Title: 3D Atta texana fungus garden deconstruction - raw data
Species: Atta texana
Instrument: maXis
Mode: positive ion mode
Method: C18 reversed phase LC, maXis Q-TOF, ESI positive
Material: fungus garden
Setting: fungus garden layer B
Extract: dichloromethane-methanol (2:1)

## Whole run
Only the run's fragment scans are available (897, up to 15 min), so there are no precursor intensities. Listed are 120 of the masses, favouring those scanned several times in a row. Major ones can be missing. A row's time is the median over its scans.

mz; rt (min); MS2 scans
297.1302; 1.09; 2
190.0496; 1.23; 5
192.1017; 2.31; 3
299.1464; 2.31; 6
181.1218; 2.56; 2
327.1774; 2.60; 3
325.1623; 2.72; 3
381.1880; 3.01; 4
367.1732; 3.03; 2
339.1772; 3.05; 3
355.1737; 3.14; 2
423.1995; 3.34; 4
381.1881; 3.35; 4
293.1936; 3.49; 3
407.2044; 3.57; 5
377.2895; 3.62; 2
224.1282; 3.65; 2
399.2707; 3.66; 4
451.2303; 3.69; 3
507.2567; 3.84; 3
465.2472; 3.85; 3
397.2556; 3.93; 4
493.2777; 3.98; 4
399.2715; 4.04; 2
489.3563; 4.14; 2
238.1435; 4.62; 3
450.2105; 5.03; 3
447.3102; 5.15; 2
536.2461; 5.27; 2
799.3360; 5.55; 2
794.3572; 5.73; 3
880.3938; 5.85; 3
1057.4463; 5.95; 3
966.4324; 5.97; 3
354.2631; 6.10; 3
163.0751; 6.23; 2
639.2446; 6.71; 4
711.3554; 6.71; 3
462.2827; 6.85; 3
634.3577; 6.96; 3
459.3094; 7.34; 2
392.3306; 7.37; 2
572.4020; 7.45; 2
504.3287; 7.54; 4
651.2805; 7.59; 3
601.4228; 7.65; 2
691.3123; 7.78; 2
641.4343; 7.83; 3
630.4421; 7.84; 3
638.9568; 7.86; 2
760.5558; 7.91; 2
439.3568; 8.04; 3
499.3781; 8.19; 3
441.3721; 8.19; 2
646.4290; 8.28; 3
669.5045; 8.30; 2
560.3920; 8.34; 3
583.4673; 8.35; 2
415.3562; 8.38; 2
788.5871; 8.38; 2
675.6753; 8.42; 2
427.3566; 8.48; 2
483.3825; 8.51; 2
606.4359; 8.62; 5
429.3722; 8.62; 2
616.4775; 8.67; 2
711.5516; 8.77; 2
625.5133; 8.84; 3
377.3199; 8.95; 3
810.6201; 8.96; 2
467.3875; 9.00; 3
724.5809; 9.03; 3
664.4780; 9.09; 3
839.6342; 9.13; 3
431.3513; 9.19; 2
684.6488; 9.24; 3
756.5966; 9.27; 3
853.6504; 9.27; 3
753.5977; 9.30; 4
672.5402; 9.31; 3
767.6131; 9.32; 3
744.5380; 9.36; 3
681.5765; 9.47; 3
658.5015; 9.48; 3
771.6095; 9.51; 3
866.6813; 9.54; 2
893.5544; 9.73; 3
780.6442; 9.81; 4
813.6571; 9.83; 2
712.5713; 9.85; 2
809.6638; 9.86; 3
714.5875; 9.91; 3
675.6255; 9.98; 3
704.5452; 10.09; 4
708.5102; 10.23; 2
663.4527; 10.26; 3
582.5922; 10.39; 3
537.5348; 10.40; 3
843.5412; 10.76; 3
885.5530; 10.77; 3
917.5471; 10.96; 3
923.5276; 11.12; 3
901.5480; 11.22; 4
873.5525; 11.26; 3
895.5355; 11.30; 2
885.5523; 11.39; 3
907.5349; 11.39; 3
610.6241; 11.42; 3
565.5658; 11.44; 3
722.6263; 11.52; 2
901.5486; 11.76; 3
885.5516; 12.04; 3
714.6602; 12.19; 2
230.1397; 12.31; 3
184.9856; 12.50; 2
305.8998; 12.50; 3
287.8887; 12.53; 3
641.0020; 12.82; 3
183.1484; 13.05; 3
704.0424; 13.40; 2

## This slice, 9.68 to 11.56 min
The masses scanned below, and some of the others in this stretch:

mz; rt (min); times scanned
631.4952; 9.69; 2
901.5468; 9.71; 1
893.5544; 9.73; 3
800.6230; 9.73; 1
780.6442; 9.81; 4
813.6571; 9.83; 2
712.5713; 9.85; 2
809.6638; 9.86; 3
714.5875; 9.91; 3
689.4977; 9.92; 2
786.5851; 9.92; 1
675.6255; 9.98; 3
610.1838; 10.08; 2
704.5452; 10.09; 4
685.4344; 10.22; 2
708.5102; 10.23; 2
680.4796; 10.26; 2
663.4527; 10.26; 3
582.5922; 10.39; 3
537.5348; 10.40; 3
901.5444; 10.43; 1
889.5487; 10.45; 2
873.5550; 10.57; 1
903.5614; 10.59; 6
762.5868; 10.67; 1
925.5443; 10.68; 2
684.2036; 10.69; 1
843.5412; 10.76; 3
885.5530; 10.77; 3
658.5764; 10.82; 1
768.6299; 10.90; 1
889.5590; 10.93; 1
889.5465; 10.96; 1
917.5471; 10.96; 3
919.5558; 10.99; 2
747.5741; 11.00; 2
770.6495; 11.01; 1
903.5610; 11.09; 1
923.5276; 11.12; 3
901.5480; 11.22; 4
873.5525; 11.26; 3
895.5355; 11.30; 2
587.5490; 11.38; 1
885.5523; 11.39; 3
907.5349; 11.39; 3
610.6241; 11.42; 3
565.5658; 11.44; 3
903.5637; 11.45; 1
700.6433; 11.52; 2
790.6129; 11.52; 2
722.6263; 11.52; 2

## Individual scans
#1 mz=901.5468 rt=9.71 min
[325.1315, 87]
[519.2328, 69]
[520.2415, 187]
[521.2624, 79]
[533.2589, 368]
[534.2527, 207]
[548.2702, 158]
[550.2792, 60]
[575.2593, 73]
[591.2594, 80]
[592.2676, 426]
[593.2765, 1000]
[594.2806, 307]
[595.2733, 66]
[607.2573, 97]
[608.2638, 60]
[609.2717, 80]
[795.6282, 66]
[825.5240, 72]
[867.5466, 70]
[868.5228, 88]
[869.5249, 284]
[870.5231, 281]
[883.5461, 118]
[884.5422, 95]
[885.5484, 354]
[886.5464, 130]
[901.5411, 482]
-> Tentative composition C55H73N4O7+. This scan alone may not settle the call.
Fragment ions:
  520.2415: C29H34N3O6+
  521.2624: C30H37N2O6+
  548.2702: C40H36O2+•
  550.2792: C32H40NO7+
  591.2594: C35H35N4O5+
  592.2676: C37H38NO6+
  593.2765: C35H37N4O5+
  607.2573: C35H35N4O6+
  608.2638: C37H38NO7+
  609.2717: C35H37N4O6+
  869.5249: C54H69N4O6+ (CH4O lost)
  901.5411: C55H73N4O7+ precursor

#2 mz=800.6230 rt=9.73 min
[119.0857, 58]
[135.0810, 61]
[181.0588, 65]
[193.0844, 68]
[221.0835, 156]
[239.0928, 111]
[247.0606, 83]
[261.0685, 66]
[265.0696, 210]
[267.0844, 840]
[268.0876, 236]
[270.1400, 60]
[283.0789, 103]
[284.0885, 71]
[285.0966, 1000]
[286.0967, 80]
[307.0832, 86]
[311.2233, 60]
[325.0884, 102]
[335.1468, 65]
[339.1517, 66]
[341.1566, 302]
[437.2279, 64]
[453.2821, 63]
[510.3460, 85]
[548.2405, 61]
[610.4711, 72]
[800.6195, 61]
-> Fragments with one fitting formula: 135.0810 C9H11O+, 119.0857 C9H11+.

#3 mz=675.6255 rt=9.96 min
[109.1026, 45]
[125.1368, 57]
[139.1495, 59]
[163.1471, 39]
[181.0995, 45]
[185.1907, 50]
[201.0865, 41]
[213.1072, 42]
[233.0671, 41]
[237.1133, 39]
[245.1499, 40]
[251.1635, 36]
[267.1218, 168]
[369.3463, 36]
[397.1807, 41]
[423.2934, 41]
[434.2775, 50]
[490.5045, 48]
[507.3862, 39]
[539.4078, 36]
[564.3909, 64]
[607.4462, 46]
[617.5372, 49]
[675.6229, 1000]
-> Tentative composition C42H84NaO4+. This ion alone may not settle the call.

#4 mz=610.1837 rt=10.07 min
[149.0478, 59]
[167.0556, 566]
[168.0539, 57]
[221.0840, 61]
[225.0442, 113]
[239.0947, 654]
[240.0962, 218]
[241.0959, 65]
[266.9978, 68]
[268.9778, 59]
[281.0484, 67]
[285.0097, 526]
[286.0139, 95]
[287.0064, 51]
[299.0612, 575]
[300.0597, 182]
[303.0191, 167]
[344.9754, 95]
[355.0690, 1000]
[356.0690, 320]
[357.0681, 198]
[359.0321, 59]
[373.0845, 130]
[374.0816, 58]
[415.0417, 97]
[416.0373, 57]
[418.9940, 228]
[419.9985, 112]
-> Reads as siloxane background ion.

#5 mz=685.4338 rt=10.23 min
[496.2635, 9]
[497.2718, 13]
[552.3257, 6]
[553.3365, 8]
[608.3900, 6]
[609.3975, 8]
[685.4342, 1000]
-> Tentative composition C42H63NaO4P+. This ion alone may not settle the call.

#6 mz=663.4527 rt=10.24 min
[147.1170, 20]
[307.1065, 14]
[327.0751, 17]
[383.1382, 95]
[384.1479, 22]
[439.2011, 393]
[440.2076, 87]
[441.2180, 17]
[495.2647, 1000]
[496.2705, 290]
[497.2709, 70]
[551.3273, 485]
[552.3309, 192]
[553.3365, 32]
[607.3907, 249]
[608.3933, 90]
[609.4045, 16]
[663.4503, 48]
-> [M+H]+, C42H63O4P, CC(C)(C)c1ccc(OP(=O)(Oc2ccc(C(C)(C)C)cc2C(C)(C)C)Oc2ccc(C(C)(C)C)cc2C(C)(C)C)c(C(C)(C)C)c1, Tris(2,4-di-tert-butylphenyl)phosphate [level 2]. (Organic phosphoric acids and derivatives).
Fragment ions:
  439.2011: C26H32O4P+
  495.2647: C30H40O4P+
  551.3273: C34H48O4P+
  607.3907: C38H56O4P+ (C4H8 lost)
  663.4503: C42H64O4P+ precursor

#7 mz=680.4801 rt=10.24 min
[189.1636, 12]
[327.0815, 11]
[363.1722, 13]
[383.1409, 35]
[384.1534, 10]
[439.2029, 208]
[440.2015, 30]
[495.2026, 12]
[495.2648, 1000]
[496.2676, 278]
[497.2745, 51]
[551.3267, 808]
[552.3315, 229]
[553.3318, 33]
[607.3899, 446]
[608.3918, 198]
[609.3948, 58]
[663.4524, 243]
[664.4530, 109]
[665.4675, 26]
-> Elutes with scan 6, and together they fit one molecule, C42H63O4P, as [M+H]+ there and [M+NH4]+ here. Likely Tris(2,4-di-tert-butylphenyl)phosphate, CC(C)(C)c1ccc(OP(=O)(Oc2ccc(C(C)(C)C)cc2C(C)(C)C)Oc2ccc(C(C)(C)C)cc2C(C)(C)C)c(C(C)(C)C)c1 (C42H63O4P, [M+NH4]+). Class: Organic phosphoric acids and derivatives.
Fragment ions:
  439.2029: C26H32O4P+
  495.2648: C30H40O4P+
  551.3267: C34H48O4P+
  607.3899: C38H56O4P+ (C4H11N lost)
  663.4524: C42H64O4P+ (NH3 lost)
Possible structures for C42H63O4P [M+NH4]+ (probability):
  Tris(2,4-di-tert-butylphenyl)phosphate, CC(C)(C)c1ccc(OP(=O)(Oc2ccc(C(C)(C)C)cc2C(C)(C)C)Oc2ccc(C(C)(C)C)cc2C(C)(C)C)c(C(C)(C)C)c1 (80%)
  not listed (20%)

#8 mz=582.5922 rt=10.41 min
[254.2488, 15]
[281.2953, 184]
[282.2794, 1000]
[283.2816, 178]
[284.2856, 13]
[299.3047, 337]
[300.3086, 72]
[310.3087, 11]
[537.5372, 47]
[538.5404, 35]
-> Likely N-[2-(hexadecanoylamino)ethyl]octadecanamide, CCCCCCCCCCCCCCCCCC(=O)NCCNC(=O)CCCCCCCCCCCCCCC or a close isomer (C36H72N2O2, [M+NH4]+).
Fragment ions:
  281.2953: C18H37N2+
  282.2794: C18H36NO+
  299.3047: C18H39N2O+
  537.5372: C34H69N2O2+ (C2H7N lost)

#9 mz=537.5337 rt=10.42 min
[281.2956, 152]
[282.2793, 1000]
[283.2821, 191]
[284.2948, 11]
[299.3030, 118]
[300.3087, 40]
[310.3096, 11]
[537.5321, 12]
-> Tentatively N-[2-(hexadecanoylamino)ethyl]hexadecanamide, CCCCCCCCCCCCCCCC(=O)NCCNC(=O)CCCCCCCCCCCCCCC or a related isomer (C34H68N2O2, [M+H]+).
Fragment ions:
  281.2956: C18H37N2+
  282.2793: C18H36NO+
  537.5321: C34H69N2O2+ precursor

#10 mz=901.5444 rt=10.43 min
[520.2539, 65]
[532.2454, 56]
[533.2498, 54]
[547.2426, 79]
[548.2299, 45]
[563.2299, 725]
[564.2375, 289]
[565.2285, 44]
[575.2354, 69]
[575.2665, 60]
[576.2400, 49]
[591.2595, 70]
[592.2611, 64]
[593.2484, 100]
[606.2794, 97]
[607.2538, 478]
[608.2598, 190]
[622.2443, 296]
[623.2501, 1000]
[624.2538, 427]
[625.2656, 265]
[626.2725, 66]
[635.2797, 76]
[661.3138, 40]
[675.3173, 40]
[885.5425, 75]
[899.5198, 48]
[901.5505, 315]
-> Tentative composition C55H73N4O7+. This scan alone may not settle the call.
Fragment ions:
  547.2426: C31H35N2O7+
  563.2299: C33H31N4O5+
  564.2375: C35H34NO6+
  575.2665: C35H35N4O4+
  576.2400: C36H34NO6+
  591.2595: C35H35N4O5+
  607.2538: C35H35N4O6+
  622.2443: C35H34N4O7+•
  623.2501: C35H35N4O7+
  625.2656: C35H37N4O7+
  901.5505: C55H73N4O7+ precursor

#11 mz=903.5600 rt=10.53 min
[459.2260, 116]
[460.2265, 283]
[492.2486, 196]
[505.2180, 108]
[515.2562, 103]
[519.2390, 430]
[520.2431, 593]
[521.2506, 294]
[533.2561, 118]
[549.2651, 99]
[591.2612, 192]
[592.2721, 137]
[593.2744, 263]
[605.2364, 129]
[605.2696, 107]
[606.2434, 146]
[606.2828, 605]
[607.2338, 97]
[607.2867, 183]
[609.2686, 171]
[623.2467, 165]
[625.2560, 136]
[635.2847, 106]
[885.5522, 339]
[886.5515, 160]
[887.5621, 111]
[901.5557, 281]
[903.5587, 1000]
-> Ion C55H75N4O7+, likely [M+H]+ of C55H74N4O7; structure open. This scan alone may not settle the call.
Fragment ions:
  459.2260: C28H31N2O4+
  460.2265: C32H30NO2+
  492.2486: C28H34N3O5+
  505.2180: C28H31N3O6+•
  520.2431: C29H34N3O6+
  521.2506: C31H37O7+
  533.2561: C33H33N4O3+
  549.2651: C36H37O5+
  591.2612: C35H35N4O5+
  593.2744: C35H37N4O5+
  605.2364: C35H33N4O6+
  606.2828: C38H40NO6+
  607.2338: C35H33N3O7+•
  609.2686: C35H37N4O6+
  623.2467: C35H35N4O7+
  635.2847: C37H39N4O6+
  885.5522: C55H73N4O6+ (H2O lost)

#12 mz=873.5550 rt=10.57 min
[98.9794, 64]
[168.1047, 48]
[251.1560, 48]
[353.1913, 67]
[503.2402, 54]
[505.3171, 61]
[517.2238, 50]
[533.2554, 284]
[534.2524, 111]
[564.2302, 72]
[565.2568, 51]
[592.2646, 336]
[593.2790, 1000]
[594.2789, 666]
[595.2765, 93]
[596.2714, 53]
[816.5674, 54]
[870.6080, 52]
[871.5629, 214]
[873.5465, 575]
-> Reads as siloxane background ion. This scan alone may not settle the call.

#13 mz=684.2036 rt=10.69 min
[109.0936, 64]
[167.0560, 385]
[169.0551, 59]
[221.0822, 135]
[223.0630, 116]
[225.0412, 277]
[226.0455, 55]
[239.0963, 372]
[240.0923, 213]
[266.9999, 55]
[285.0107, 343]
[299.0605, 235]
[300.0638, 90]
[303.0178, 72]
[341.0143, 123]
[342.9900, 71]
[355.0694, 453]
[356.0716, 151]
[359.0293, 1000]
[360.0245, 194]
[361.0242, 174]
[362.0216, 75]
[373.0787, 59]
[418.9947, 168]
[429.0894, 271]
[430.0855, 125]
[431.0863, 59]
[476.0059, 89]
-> Reads as siloxane background ion.

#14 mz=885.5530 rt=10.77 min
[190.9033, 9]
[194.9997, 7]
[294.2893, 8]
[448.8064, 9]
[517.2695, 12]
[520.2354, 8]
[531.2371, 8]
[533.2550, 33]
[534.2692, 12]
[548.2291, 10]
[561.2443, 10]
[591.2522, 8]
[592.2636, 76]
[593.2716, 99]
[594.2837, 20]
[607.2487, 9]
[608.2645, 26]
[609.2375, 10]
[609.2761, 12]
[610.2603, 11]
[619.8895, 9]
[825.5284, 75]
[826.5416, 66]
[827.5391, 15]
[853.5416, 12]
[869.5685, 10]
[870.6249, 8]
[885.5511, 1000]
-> Tentative composition C55H73N4O6+. This scan alone may not settle the call.

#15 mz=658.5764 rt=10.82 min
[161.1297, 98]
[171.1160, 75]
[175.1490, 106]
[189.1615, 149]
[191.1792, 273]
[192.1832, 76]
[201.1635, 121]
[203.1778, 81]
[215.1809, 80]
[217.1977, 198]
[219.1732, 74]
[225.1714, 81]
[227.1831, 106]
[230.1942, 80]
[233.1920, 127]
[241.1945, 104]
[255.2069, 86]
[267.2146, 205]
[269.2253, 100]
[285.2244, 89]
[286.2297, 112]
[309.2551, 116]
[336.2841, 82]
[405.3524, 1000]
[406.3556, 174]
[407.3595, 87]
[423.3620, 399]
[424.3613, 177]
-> Tentative composition C42H76NO4+. This scan alone may not settle the call. Some main peaks are unassigned, so the spectrum may be mixed.

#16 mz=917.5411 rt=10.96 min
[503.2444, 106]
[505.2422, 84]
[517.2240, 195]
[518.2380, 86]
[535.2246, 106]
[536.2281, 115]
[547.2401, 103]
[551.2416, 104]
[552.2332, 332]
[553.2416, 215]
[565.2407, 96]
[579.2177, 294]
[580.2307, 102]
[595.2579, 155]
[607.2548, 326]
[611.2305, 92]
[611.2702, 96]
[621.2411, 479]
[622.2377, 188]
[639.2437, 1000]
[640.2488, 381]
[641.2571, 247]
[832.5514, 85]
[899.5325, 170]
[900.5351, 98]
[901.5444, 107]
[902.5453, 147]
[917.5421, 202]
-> Tentative composition C55H73N4O8+.
Fragment ions:
  505.2422: C28H33N4O5+
  535.2246: C33H31N2O5+
  536.2281: C30H34NO8+
  551.2416: C35H35O6+
  552.2332: C29H34N3O8+
  580.2307: C35H34NO7+
  595.2579: C36H37NO7+•
  607.2548: C35H35N4O6+
  639.2437: C35H35N4O8+
  641.2571: C35H37N4O8+
  899.5325: C55H71N4O7+ (H2O lost)
  917.5421: C55H73N4O8+ precursor

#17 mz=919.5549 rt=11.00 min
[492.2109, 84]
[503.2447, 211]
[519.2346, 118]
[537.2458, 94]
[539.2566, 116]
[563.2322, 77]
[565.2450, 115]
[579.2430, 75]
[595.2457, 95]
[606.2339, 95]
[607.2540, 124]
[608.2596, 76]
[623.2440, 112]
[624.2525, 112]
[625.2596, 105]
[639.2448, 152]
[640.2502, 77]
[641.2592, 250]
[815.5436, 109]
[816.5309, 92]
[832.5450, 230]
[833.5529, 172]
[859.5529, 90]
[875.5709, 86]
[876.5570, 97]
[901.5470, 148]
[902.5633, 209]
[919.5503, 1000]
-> Mass differences fit H2O to 901.5470, C3H2O3 to 833.5529.

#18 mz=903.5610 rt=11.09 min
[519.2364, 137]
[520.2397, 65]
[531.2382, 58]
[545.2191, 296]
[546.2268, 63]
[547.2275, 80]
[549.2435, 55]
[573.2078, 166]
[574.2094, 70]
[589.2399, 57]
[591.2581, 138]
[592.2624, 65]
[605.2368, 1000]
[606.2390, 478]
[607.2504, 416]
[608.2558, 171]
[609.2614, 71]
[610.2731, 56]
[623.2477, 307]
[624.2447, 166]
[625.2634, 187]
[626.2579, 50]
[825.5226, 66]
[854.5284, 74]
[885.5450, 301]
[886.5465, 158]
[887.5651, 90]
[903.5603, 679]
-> Tentative composition C55H75N4O7+.
Fragment ions:
  545.2191: C33H29N4O4+
  546.2268: C35H32NO5+
  591.2581: C35H35N4O5+
  605.2368: C35H33N4O6+
  623.2477: C35H35N4O7+
  625.2634: C35H37N4O7+
  825.5226: C54H69N2O5+ (CH6N2O2 lost)
  903.5603: C55H75N4O7+ precursor
Possible structures for C55H74N4O7 [M+H]+ (probability):
  C=Cc1c(C)c2cc3nc(c4c5[nH]c(cc6nc(cc1[nH]2)C(C=O)=C6CC)c(C)c5C(=O)C4(O)C(=O)OC)C(CCC(=O)OCCC(C)CCCC(C)CCCC(C)CCCC(C)C)C3C (in silico) (10%)
  not listed (90%)

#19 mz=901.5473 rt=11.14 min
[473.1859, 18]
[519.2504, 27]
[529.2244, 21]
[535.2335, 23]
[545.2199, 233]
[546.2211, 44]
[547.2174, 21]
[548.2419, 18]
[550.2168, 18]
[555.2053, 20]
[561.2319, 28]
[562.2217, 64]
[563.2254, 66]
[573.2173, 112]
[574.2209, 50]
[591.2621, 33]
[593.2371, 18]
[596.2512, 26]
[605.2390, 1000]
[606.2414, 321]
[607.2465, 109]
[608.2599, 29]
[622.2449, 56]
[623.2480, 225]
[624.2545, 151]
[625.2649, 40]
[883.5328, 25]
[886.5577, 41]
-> Tentatively C=Cc1c(C)c2cc3nc(c4c5[nH]c(cc6nc(cc1[nH]2)C(C=O)=C6CC)c(C)c5C(=O)C4(O)C(=O)OC)C(CCC(=O)OCC=C(C)CCCC(C)CCCC(C)CCCC(C)C)C3C or a related isomer (C55H72N4O7, [M+H]+). Class: Tetrapyrroles and derivatives.
Fragment ions:
  545.2199: C33H29N4O4+
  562.2217: C35H32NO6+
  605.2390: C35H33N4O6+
  623.2480: C35H35N4O7+
  624.2545: C35H36N4O7+•

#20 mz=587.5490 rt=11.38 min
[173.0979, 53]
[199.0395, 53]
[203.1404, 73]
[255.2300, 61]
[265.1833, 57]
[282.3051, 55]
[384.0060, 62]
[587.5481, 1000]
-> Ion formula C36H72N2NaO2+; adduct and structure open. This ion alone may not settle the call.

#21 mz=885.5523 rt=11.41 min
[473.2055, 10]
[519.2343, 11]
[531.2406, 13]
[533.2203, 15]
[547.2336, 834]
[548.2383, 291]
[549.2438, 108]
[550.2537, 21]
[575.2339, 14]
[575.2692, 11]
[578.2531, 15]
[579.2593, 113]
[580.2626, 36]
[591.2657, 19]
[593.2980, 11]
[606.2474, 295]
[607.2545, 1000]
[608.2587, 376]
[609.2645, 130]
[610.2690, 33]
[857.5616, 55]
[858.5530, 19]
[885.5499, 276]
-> Ion C55H73N4O6+, likely [M+H]+ of C55H72N4O6; structure open. Class: Tetrapyrroles and derivatives.
Fragment ions:
  547.2336: C33H31N4O4+
  579.2593: C34H35N4O5+
  606.2474: C35H34N4O6+•
  607.2545: C35H35N4O6+
  885.5499: C55H73N4O6+ precursor

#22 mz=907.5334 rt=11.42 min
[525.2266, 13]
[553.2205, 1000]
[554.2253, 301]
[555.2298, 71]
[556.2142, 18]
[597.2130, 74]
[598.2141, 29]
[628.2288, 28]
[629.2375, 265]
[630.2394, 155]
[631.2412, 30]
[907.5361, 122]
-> Elutes with scan 21, and the two masses fit one molecule, C55H72N4O6, as [M+H]+ there and [M+Na]+ here. The ion is then C55H72N4NaO6+.
Fragment ions:
  597.2130: C34H30N4NaO5+
  907.5361: C55H72N4NaO6+ precursor
Possible structures for C55H72N4O6 [M+Na]+ (probability):
  Pheophytin-b, C=Cc1c(C)c2cc3nc(c4c5[nH]c(cc6nc(cc1[nH]2)C(C=O)=C6CC)c(C)c5C(=O)C4C(=O)OC)C(CCC(=O)OCC=C(C)CCCC(C)CCCC(C)CCCC(C)C)C3C (13%)
  not listed (87%)

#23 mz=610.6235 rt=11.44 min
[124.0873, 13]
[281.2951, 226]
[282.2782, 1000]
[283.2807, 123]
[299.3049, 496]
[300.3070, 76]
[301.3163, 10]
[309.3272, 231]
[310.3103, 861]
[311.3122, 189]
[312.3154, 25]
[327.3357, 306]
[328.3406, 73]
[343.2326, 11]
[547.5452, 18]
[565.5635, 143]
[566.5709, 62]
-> Ranked ion formulas (unconfirmed): C38H80N3O2+, score 0.82. If right, neutral C38H79N3O2, [M+H]+. If C38H80N3O2+: assigned ions: 565.5635 C36H73N2O2+, 327.3357 C20H43N2O+, 310.3103 C20H40NO+, 309.3272 C20H41N2+, 299.3049 C18H39N2O+, 282.2782 C18H36NO+, 281.2951 C18H37N2+.

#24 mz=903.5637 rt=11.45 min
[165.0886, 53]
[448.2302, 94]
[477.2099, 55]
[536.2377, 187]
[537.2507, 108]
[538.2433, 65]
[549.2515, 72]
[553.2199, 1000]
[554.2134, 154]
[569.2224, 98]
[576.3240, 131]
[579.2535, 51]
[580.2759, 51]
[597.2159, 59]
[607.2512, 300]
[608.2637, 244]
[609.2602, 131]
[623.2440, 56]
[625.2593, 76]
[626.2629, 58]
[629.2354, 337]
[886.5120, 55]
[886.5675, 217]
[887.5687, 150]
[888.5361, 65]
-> Tentative composition C55H75N4O7+. Class: Tetrapyrroles and derivatives. This scan alone may not settle the call.
Fragment ions:
  536.2377: C29H34N3O7+
  537.2507: C32H33N4O4+
  549.2515: C33H33N4O4+
  553.2199: C34H33O7+
  554.2134: C31H30N4O6+•
  576.3240: C37H42N3O3+
  608.2637: C37H38NO7+
  609.2602: C36H37N2O7+

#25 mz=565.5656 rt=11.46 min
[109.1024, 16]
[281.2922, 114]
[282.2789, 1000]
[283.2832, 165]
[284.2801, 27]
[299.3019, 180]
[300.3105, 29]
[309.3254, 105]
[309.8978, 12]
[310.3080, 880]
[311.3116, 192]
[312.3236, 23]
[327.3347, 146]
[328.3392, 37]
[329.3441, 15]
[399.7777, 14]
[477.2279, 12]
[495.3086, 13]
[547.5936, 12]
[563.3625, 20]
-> Ion formula C36H73N2O2+; adduct and structure open. This scan alone may not settle the call.

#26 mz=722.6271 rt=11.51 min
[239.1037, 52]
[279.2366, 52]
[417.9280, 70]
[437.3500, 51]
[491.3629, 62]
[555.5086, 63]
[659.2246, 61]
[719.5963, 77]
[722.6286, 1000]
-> Ion formula C42H85NNaO6+; adduct and structure open. This ion alone may not settle the call.

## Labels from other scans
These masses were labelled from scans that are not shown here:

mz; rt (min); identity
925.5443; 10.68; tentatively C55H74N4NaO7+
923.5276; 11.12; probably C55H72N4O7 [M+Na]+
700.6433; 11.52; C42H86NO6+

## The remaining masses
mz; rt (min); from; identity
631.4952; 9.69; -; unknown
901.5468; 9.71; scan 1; tentatively C55H73N4O7+
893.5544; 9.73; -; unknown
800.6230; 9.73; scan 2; unknown
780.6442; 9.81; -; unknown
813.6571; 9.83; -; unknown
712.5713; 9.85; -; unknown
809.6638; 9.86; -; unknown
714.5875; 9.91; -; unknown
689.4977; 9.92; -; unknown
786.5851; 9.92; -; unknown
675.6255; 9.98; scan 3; tentatively C42H84NaO4+
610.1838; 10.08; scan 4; probably a siloxane background ion
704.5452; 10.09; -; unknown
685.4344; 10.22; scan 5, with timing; probably [M+Na]+ of the molecule that gives 663.4527 (putatively Tris(2,4-di-tert-butylphenyl)phosphate), usually a lab contaminant
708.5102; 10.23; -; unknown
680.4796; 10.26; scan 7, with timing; probably [M+NH4]+ of the molecule that gives 663.4527 (putatively Tris(2,4-di-tert-butylphenyl)phosphate), usually a lab contaminant
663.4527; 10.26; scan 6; putatively Tris(2,4-di-tert-butylphenyl)phosphate, C42H63O4P [M+H]+, usually a lab contaminant
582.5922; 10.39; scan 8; likely N-[2-(hexadecanoylamino)ethyl]octadecanamide or an isomer, C36H72N2O2 [M+NH4]+, usually a lab contaminant
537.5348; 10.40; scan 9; tentatively N-[2-(hexadecanoylamino)ethyl]hexadecanamide or an isomer, C34H68N2O2 [M+H]+, usually a lab contaminant
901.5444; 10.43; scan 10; tentatively C55H73N4O7+
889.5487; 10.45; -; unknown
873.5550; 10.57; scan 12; probably a siloxane background ion
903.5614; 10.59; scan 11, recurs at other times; probably C55H74N4O7 [M+H]+ (perhaps background, or a peak's tail)
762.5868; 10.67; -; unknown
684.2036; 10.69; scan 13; probably a siloxane background ion
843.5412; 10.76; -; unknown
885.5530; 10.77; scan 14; tentatively C55H73N4O6+
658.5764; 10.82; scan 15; tentatively C42H76NO4+ (the spectrum may be mixed)
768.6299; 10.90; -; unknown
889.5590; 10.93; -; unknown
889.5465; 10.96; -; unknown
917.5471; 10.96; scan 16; tentatively C55H73N4O8+
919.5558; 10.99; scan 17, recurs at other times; unknown (perhaps background, or a peak's tail)
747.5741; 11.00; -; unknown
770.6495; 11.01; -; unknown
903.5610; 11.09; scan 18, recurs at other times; tentatively C55H75N4O7+ (perhaps background, or a peak's tail)
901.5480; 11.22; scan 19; tentatively C=Cc1c(C)c2cc3nc(c4c5[nH]c(cc6nc(cc1[nH]2)C(C=O)=C6CC)c(C)c5C(=O)C4(O)C(=O)OC)C(CCC(=O)OCC=C(C)CCCC(C)CCCC(C)CCCC(C)C)C3C or an isomer, C55H72N4O7 [M+H]+
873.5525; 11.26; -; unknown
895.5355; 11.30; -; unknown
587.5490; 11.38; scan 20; probably C36H72N2NaO2+
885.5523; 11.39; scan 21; probably C55H72N4O6 [M+H]+
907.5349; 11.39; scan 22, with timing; probably [M+Na]+ of the molecule that gives 885.5523 (C55H72N4O6)
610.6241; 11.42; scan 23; unknown
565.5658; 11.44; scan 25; probably C36H73N2O2+
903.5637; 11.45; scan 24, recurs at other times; tentatively C55H75N4O7+ (perhaps background, or a peak's tail)
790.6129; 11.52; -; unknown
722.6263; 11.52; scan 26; probably C42H85NNaO6+

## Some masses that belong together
- At 10.26 min, 3 masses probably come from one molecule, putatively Tris(2,4-di-tert-butylphenyl)phosphate (C42H63O4P), usually a lab contaminant: 663.4527 [M+H]+, 685.4344 [M+Na]+ and 680.4796 [M+NH4]+.
- At 11.39 min, 2 masses probably come from one molecule, C55H72N4O6: 885.5523 [M+H]+ and 907.5349 [M+Na]+.